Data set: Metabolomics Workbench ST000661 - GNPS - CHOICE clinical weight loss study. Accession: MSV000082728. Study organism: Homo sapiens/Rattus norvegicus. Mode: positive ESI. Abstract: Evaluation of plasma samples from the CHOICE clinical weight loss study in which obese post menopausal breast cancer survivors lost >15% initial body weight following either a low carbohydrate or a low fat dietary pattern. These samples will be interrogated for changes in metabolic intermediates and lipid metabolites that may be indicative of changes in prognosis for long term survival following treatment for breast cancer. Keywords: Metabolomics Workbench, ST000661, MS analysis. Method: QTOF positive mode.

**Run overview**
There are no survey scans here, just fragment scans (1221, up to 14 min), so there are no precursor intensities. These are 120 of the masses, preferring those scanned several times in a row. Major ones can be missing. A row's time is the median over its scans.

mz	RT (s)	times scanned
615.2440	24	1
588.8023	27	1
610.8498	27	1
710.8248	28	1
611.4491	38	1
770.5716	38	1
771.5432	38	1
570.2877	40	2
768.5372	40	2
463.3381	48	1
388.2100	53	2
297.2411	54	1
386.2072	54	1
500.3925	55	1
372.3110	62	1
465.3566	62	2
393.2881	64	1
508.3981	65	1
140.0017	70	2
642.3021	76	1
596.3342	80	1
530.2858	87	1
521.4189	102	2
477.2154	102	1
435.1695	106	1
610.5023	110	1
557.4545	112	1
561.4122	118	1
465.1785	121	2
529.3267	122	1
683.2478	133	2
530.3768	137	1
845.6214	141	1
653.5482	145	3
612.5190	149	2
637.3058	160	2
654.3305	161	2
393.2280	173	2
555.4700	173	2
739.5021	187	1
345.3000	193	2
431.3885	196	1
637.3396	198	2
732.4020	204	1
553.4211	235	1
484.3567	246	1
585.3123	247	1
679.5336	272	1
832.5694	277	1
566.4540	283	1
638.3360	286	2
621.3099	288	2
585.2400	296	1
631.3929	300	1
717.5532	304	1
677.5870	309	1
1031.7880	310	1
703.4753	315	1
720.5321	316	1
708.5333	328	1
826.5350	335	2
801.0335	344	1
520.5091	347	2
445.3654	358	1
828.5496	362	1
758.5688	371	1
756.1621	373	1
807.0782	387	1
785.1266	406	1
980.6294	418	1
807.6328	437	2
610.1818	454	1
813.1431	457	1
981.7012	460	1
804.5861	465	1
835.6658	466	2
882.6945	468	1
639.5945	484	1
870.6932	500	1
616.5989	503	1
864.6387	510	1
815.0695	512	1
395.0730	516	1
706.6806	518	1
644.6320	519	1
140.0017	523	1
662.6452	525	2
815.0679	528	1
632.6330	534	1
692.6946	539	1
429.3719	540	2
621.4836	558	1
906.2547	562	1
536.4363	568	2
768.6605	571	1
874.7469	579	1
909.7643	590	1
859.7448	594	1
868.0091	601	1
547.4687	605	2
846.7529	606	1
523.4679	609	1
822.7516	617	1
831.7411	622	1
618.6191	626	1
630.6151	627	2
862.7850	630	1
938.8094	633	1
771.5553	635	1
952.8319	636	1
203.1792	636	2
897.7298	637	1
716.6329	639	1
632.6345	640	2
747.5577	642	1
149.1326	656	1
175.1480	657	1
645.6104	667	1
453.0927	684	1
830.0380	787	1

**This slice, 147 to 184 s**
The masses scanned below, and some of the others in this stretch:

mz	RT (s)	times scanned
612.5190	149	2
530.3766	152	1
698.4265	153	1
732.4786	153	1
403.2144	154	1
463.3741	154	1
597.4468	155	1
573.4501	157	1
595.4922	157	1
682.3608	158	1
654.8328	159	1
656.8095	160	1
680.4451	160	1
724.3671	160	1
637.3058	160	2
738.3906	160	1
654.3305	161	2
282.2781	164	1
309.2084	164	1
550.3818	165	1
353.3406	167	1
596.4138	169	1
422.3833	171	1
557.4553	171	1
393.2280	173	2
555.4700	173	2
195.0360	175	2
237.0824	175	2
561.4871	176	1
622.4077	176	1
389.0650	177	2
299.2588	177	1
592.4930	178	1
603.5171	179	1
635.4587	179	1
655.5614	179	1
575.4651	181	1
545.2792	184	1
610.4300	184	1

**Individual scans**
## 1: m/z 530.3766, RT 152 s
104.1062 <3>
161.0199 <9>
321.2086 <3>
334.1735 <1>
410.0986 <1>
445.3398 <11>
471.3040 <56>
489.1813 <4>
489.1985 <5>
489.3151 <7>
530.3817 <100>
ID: Neutral losses: C3H9N to 471.3040. By mass alone: 104.1062 C5H14NO+. No confident formula. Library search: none.

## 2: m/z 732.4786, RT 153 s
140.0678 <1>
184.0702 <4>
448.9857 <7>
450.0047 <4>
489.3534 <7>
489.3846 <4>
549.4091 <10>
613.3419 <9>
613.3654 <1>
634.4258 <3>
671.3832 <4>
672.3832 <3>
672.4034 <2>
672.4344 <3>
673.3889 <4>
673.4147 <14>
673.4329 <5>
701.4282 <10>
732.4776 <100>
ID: Tentative composition C38H71NO10P+. A better scan would help confirm this.

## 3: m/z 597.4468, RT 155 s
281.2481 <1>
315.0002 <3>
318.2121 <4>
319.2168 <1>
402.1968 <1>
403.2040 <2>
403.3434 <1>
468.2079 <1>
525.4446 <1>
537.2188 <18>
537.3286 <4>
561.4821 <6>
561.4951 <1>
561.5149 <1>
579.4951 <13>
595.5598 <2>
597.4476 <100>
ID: Tentative composition C36H62NaO5+. Another ion of the same compound would help confirm this.

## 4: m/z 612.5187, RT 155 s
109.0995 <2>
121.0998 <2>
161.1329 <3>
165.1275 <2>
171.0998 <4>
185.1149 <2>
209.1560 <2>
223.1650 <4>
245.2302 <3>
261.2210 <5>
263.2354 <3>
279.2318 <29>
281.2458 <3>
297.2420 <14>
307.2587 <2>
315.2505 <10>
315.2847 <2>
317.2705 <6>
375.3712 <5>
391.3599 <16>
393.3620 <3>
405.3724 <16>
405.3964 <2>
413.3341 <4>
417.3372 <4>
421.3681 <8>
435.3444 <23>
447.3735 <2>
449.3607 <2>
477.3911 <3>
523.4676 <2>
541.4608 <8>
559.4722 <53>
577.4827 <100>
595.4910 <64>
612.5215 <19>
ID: Ion C36H70NO6+, likely [M+NH4]+ of C36H66O6; structure open. (p = 0.85).
Peak formulas, by exact mass: 261.2210 = C18H29O+ | 279.2318 = C18H31O2+ | 297.2420 = C18H33O3+ | 317.2705 = C18H37O4+ | 391.3599 = C26H47O2+ | 405.3724 = C27H49O2+ | 421.3681 = C27H49O3+ | 541.4608 = C36H61O3+ | 559.4722 = C36H63O4+ loss of 2 H2O + NH3 | 577.4827 = C36H65O5+ loss of H2O + NH3 | 595.4910 = C36H67O6+ loss of NH3 | 612.5215 = precursor

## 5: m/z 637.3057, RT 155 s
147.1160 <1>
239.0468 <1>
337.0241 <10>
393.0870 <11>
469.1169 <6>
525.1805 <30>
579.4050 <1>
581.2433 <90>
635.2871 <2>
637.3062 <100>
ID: Tentative composition C33H51O8P2+. Another ion of the same compound would help confirm this. (p = 0.76).
Peak formulas, by exact mass: 337.0241 = C11H15O8P2+ | 393.0870 = C15H23O8P2+ | 469.1169 = C21H27O8P2+ | 525.1805 = C25H35O8P2+ | 581.2433 = C29H43O8P2+ loss of C4H8 | 637.3062 = precursor

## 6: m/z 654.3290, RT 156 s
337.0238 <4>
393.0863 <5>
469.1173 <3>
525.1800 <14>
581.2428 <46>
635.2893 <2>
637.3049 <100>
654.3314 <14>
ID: Tentatively CC(C)(C)c1ccc(OP2(=O)OCC3(CO2)COP(=O)(Oc2ccc(C(C)(C)C)cc2C(C)(C)C)OC3)c(C(C)(C)C)c1 (C33H50O8P2, [M+NH4]+). (p = 0.63).
Structure candidates for C33H50O8P2 [M+NH4]+, most likely first: 63% CC(C)(C)c1ccc(OP2(=O)OCC3(CO2)COP(=O)(Oc2ccc(C(C)(C)C)cc2C(C)(C)C)OC3)c(C(C)(C)C)c1 | 37% something else
Peak formulas, by exact mass: 337.0238 = C11H15O8P2+ | 393.0863 = C15H23O8P2+ | 525.1800 = C25H35O8P2+ | 581.2428 = C29H43O8P2+ loss of C4H11N | 637.3049 = C33H51O8P2+ loss of NH3 | 654.3314 = precursor

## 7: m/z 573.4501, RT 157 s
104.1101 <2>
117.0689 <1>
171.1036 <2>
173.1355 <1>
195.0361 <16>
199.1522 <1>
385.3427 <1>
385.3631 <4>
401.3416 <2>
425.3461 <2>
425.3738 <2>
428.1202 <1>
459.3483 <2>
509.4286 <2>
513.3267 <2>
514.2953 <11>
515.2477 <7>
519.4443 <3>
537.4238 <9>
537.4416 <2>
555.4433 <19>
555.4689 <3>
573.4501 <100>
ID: Tentative composition C36H61O5+.

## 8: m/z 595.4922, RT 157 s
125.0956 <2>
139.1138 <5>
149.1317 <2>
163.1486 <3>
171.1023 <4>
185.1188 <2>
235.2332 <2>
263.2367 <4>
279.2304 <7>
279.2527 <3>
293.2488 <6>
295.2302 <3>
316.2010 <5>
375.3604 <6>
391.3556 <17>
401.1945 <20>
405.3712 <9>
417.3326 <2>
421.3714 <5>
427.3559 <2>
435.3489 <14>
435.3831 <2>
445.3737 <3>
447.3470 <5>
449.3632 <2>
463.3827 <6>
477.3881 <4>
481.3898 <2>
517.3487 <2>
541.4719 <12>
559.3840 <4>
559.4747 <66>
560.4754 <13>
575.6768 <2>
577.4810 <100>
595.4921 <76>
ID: Ion C36H67O6+, likely [M+H]+ of C36H66O6; structure open. (p = 0.84).
Peak formulas, by exact mass: 171.1023 = C9H15O3+ | 263.2367 = C18H31O+ | 279.2304 = C18H31O2+ | 293.2488 = C19H33O2+ | 375.3604 = C26H47O+ | 391.3556 = C26H47O2+ | 405.3712 = C27H49O2+ | 435.3489 = C27H47O4+ | 559.4747 = C36H63O4+ loss of 2 H2O | 577.4810 = C36H65O5+ loss of H2O | 595.4921 = precursor

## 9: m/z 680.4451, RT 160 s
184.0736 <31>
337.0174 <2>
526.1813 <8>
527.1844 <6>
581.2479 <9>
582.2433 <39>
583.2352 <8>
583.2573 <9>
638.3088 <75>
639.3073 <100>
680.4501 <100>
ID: Tentative composition C34H67NO10P+. Much of the strong signal is not assigned to this ion.

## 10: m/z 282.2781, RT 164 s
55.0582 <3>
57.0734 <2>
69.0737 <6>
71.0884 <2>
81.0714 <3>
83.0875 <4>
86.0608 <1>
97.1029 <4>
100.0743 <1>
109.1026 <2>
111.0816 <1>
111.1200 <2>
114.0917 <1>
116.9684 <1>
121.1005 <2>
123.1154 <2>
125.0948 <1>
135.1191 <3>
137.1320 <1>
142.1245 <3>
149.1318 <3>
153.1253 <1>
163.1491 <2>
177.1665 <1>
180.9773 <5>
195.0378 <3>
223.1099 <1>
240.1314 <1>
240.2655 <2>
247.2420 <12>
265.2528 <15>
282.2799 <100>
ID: The ion is C18H36NO+.

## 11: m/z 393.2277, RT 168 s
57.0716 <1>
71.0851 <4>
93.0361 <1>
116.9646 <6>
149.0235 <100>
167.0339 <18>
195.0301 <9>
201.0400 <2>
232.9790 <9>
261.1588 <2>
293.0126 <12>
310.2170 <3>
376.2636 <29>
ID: Formula candidates: C22H33O6+ 0.44. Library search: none.

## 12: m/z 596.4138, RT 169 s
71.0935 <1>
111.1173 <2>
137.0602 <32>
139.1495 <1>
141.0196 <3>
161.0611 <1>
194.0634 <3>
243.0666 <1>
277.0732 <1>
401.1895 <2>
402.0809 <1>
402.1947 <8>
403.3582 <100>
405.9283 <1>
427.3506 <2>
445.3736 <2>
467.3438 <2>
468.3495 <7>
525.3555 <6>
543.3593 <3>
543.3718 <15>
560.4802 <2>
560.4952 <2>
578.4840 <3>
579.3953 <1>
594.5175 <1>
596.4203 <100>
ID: Formula candidates: C33H58NO8+ 0.35. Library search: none.

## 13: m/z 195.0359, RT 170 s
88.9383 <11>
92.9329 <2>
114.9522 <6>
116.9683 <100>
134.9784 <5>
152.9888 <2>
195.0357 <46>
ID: Likely inorganic or metal-containing ion. (p = 0.80)

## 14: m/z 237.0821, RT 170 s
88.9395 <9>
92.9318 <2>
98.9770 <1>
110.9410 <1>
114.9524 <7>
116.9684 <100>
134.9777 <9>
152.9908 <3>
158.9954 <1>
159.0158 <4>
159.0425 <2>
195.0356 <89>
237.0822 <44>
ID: Likely inorganic or metal-containing ion. (p = 0.93)

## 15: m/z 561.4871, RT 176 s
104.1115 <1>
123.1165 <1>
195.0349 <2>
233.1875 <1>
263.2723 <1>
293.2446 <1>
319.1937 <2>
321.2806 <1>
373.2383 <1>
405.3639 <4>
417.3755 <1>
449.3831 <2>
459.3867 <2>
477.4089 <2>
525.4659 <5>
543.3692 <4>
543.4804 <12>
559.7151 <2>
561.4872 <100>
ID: Tentative composition C36H65O4+. (p = 0.56).
Peak formulas, by exact mass: 123.1165 = C9H15+ | 263.2723 = C19H35+ | 321.2806 = C21H37O2+ | 417.3755 = C28H49O2+ | 459.3867 = C30H51O3+ | 477.4089 = C34H53O+ | 525.4659 = C36H61O2+ loss of 2 H2O | 543.4804 = C36H63O3+ loss of H2O | 561.4872 = precursor

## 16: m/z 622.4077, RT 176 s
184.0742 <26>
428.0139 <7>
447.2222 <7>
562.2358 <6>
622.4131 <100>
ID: Likely the lipid PC 23:1;O (C31H60NO9P, [M+H]+). (p = 0.78).
Peak formulas, by exact mass: 184.0742 = C5H15NO4P+ | 622.4131 = precursor

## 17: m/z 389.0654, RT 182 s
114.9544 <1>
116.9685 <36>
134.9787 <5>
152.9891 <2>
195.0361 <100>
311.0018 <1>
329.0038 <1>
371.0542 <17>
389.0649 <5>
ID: Possibly a dimer of the ion at 195.0361. Neutral losses: H2O to 371.0542. No confident formula. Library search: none.

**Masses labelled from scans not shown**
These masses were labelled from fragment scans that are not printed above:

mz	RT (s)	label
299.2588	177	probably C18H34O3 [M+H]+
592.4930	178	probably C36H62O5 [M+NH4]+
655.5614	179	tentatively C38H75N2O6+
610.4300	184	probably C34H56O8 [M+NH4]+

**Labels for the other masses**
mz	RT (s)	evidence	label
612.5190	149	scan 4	probably C36H66O6 [M+NH4]+
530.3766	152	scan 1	unassigned
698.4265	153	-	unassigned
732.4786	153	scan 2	tentatively C38H71NO10P+
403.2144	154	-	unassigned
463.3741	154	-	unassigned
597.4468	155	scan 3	tentatively C36H62NaO5+
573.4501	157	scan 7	tentatively C36H61O5+
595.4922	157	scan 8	probably C36H66O6 [M+H]+
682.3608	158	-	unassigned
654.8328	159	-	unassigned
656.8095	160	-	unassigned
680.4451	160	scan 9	tentatively C34H67NO10P+ (the spectrum may be mixed)
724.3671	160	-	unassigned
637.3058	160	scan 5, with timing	probably [M+H]+ of the molecule that gives 654.3305 (C33H50O8P2), usually a lab contaminant
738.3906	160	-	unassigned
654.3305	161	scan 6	tentatively CC(C)(C)c1ccc(OP2(=O)OCC3(CO2)COP(=O)(Oc2ccc(C(C)(C)C)cc2C(C)(C)C)OC3)c(C(C)(C)C)c1, C33H50O8P2 [M+NH4]+, usually a lab contaminant
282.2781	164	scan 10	probably C18H36NO+
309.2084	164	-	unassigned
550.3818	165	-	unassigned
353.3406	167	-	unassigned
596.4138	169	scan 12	unassigned
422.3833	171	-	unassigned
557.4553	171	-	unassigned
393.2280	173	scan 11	unassigned
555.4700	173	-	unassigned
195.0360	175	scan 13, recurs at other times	probably an inorganic or metal-containing ion (perhaps background, or a peak's tail)
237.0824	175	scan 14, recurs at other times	probably an inorganic or metal-containing ion (perhaps background, or a peak's tail)
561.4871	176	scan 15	tentatively C36H65O4+
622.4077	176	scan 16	likely PC 23:1;O, C31H60NO9P [M+H]+
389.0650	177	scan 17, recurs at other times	unassigned (perhaps background, or a peak's tail)
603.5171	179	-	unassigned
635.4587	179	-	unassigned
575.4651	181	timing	probably [M+H]+ of the molecule that gives 592.4930 (C36H62O5)
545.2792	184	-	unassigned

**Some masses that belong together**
- At 161 s, 2 masses probably come from one molecule, tentatively CC(C)(C)c1ccc(OP2(=O)OCC3(CO2)COP(=O)(Oc2ccc(C(C)(C)C)cc2C(C)(C)C)OC3)c(C(C)(C)C)c1 (C33H50O8P2), usually a lab contaminant: 654.3305 [M+NH4]+ and 637.3058 [M+H]+.
- At 178 s, 2 masses probably come from one molecule, C36H62O5: 592.4930 [M+NH4]+ and 575.4651 [M+H]+.